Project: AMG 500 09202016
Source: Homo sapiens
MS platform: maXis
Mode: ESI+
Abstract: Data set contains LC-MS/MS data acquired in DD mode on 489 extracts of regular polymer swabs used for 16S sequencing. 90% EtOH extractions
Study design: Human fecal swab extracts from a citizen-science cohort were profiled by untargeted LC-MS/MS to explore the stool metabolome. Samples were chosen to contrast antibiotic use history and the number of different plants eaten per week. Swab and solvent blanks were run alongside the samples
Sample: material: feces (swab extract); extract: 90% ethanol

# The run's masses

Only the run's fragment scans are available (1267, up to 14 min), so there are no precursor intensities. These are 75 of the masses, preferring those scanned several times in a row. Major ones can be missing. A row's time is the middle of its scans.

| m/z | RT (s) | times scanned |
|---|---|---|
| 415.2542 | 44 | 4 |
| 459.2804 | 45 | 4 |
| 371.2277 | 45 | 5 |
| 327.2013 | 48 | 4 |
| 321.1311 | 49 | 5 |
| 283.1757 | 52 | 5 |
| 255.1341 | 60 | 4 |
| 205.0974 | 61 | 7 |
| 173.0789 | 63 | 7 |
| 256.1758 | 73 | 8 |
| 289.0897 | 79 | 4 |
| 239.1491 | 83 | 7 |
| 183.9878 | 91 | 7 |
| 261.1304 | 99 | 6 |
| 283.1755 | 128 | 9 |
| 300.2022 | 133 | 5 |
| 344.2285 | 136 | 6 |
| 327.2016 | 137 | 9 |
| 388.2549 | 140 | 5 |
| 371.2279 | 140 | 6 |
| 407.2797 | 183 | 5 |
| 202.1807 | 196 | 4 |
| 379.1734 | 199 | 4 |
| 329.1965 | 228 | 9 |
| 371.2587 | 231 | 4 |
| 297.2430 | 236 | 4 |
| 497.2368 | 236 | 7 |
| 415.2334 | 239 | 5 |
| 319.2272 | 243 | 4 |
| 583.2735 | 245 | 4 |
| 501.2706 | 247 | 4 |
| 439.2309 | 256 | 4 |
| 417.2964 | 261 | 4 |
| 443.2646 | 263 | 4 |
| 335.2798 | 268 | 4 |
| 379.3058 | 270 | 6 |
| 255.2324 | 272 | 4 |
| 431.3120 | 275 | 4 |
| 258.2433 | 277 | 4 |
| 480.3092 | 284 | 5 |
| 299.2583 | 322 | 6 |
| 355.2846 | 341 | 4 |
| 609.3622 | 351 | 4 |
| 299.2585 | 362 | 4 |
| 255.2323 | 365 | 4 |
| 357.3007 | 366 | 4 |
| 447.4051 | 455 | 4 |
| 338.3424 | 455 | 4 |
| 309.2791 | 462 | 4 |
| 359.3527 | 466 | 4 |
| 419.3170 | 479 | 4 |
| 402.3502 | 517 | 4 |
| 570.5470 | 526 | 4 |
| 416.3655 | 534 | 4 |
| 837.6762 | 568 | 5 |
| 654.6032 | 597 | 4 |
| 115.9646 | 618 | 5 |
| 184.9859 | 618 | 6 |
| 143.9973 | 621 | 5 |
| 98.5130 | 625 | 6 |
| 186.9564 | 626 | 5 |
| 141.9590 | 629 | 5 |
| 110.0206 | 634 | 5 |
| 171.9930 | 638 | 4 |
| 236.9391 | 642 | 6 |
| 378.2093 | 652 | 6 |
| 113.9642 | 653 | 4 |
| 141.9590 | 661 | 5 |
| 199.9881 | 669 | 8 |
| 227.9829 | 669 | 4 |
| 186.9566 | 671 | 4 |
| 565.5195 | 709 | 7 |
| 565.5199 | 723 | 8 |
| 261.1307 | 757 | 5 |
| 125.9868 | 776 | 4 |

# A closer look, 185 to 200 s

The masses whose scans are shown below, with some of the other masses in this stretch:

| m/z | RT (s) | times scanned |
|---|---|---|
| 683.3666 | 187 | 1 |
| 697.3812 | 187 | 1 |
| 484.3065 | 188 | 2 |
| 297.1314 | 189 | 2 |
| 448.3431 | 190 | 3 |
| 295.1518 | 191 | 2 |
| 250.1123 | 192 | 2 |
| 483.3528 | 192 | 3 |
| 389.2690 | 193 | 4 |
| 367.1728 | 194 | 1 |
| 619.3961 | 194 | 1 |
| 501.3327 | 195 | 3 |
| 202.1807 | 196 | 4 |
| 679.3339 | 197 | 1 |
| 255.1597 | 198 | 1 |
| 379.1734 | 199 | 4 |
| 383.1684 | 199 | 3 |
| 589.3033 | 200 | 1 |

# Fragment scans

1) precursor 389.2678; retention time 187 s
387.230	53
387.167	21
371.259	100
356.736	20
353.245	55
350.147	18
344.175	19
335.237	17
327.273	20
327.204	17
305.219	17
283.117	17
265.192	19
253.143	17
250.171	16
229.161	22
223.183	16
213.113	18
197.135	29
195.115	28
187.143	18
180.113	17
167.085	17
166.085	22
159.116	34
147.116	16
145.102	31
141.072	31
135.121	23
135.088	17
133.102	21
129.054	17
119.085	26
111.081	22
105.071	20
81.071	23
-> Best ion formula, uncertain: C24H37O4+. Possibly formed in the source.

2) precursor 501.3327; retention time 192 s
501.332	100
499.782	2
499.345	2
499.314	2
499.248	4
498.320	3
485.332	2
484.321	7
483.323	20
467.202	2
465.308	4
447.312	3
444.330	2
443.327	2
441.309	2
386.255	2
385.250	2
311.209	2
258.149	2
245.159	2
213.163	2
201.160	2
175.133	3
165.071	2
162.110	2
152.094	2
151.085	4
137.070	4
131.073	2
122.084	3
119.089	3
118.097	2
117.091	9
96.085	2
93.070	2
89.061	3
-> Best ion formula, uncertain: C29H45N2O5+. Estimated probability 0.73.
Peak formulas, by exact mass: 93.070 = C7H9+; 117.091 = C6H13O2+; 122.084 = C7H10N2+•; 152.094 = C8H12N2O+•; 175.133 = C9H19O3+; 201.160 = C10H21N2O2+; 258.149 = C16H20NO2+; 385.250 = C23H33N2O3+; 443.327 = C27H43N2O3+ (loss of C2H2O2); 447.312 = C27H43O5+ (loss of C2H2N2); 483.323 = C29H43N2O4+ (loss of H2O); 501.332 = C29H45N2O5+ precursor

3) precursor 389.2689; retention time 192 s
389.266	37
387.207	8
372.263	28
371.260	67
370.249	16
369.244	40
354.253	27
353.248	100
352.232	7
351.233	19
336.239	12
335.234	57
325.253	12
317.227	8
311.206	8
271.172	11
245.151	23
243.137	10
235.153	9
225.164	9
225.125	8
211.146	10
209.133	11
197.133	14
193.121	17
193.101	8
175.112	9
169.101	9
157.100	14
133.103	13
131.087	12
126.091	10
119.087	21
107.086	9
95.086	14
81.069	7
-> The ion is C24H37O4+. This scan alone may not settle the call.

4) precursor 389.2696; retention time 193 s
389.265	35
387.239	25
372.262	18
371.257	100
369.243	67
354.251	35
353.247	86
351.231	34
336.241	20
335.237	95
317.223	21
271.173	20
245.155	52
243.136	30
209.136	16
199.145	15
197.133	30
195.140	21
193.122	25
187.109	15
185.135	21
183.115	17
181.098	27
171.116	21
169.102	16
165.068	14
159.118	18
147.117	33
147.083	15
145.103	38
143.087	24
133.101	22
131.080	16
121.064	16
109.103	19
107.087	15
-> Ion C24H37O4+, likely [M+H]+ of C24H36O4; structure open.

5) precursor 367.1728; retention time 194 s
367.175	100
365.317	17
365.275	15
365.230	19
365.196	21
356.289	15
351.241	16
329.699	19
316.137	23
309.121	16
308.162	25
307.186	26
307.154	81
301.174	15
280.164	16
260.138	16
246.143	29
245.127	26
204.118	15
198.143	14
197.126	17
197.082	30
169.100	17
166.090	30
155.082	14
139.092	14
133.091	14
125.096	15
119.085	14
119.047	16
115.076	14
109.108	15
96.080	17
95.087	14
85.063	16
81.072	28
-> Best ion formula, uncertain: C17H28NaO7+. This scan alone may not settle the call.

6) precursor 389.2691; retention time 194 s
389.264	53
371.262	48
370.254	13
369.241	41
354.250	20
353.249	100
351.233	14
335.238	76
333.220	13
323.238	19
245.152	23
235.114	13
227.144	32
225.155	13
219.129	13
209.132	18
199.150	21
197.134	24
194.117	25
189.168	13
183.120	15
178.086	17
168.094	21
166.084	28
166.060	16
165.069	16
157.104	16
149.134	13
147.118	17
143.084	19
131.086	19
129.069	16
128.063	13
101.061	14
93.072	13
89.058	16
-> Mass differences fit 2 H2O to 353.249, 3 H2O to 335.238. Small ions: 131.086 C10H11+, 101.061 C5H9O2+.

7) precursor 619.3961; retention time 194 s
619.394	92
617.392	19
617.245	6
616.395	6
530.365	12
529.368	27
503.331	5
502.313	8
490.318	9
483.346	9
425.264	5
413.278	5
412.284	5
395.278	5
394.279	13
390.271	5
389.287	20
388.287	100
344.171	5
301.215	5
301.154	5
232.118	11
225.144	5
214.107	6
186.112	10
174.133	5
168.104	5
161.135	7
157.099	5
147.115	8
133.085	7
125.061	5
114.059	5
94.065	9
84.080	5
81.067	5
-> Small ions: 125.061 C7H9O2+, 94.065 C6H8N+.

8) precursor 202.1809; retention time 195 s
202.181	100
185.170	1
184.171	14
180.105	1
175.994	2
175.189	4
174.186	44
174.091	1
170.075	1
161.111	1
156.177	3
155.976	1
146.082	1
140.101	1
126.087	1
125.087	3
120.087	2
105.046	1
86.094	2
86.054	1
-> Ion C11H24NO2+, likely [M+H]+ of C11H23NO2; structure open. This scan alone may not settle the call. Estimated probability 0.82.
Peak formulas, by exact mass: 174.186 = C10H24NO+ (loss of CO); 184.171 = C11H22NO+ (loss of H2O); 202.181 = C11H24NO2+ precursor

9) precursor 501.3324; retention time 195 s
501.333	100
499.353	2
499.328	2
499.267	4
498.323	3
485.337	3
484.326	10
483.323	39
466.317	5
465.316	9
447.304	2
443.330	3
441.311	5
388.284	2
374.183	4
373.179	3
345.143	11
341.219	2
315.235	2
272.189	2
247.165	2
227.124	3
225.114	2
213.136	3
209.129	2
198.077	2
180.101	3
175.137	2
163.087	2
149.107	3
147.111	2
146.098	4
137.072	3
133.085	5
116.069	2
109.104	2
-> Best ion formula, uncertain: C29H45N2O5+. Estimated probability 0.79.
Peak formulas, by exact mass: 137.072 = C7H9N2O+; 149.107 = C9H13N2+; 163.087 = C9H11N2O+; 198.077 = C9H12NO4+; 209.129 = C11H17N2O2+; 247.165 = C11H23N2O4+; 374.183 = C20H26N2O5+•; 388.284 = C24H38NO3+; 441.311 = C27H41N2O3+ (loss of C2H4O2); 443.330 = C27H43N2O3+ (loss of C2H2O2); 483.323 = C29H43N2O4+ (loss of H2O); 501.333 = C29H45N2O5+ precursor

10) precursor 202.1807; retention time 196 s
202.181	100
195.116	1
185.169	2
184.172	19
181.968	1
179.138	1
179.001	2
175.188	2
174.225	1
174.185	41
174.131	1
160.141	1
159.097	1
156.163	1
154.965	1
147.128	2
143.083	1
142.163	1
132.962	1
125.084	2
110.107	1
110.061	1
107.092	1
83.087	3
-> Ion C11H24NO2+, likely [M+H]+ of C11H23NO2; structure open. This scan alone may not settle the call. Estimated probability 0.82.
Peak formulas, by exact mass: 83.087 = C6H11+; 174.185 = C10H24NO+ (loss of CO); 202.181 = C11H24NO2+ precursor

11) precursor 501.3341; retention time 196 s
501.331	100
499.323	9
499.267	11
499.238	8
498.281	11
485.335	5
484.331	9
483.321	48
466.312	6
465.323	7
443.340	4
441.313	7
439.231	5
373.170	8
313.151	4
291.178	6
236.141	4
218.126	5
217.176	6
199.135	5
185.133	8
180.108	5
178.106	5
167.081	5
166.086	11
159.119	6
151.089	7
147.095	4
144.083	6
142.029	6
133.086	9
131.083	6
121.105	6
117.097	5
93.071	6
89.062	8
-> Best ion formula, uncertain: C29H45N2O5+. This scan alone may not settle the call.

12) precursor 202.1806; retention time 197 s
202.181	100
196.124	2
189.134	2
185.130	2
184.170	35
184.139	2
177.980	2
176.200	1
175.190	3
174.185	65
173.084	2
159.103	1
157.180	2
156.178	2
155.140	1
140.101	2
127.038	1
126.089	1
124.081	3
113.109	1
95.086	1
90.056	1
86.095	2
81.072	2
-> Ion C11H24NO2+, likely [M+H]+ of C11H23NO2; structure open. This scan alone may not settle the call. Estimated probability 0.82.
Peak formulas, by exact mass: 174.185 = C10H24NO+ (loss of CO); 184.170 = C11H22NO+ (loss of H2O); 202.181 = C11H24NO2+ precursor

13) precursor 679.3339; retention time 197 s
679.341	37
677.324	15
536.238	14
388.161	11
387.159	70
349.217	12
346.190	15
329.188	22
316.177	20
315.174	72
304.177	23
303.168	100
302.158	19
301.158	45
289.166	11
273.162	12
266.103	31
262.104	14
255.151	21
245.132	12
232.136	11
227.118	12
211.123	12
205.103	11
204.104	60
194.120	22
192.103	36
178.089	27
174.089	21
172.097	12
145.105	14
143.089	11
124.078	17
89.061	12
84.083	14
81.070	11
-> Small ions: 81.070 C6H9+.

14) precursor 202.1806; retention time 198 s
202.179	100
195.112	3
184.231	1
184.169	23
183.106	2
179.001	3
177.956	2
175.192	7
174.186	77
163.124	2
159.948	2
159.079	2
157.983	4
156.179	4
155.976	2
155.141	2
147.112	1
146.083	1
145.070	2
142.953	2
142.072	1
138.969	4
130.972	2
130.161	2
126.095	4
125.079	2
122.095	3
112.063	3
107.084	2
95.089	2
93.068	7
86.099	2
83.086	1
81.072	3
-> Mass differences fit CO to 174.186. Small ions: 174.186 C10H24NO+. Candidate ion formulas, none certain: C11H24NO2+ 0.33.

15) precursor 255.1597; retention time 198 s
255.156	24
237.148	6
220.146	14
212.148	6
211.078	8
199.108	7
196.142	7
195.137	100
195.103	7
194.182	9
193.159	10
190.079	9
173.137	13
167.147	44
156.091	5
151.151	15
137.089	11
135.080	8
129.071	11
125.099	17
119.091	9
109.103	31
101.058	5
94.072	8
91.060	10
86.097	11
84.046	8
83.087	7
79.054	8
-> Mass differences fit C6H10O4 to 109.103. Small ions: 86.097 C5H12N+, 79.054 C6H7+.

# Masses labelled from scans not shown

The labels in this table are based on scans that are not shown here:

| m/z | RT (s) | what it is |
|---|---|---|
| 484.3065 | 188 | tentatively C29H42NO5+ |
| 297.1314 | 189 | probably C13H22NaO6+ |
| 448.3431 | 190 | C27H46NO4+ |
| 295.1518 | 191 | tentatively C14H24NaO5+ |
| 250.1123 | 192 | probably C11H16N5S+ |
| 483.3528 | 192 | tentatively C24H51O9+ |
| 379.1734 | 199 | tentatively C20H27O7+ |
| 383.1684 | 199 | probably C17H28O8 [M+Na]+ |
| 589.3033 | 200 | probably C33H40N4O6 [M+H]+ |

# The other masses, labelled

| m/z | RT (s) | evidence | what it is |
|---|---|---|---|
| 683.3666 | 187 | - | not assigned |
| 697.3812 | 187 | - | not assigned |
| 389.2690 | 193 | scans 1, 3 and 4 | probably C24H36O4 [M+H]+ |
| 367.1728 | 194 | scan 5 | tentatively C17H28NaO7+ |
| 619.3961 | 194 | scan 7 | not assigned |
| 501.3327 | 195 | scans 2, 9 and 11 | tentatively C29H45N2O5+ |
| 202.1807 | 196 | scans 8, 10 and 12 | probably C11H23NO2 [M+H]+ |
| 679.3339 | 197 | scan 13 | not assigned |
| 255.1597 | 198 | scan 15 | not assigned |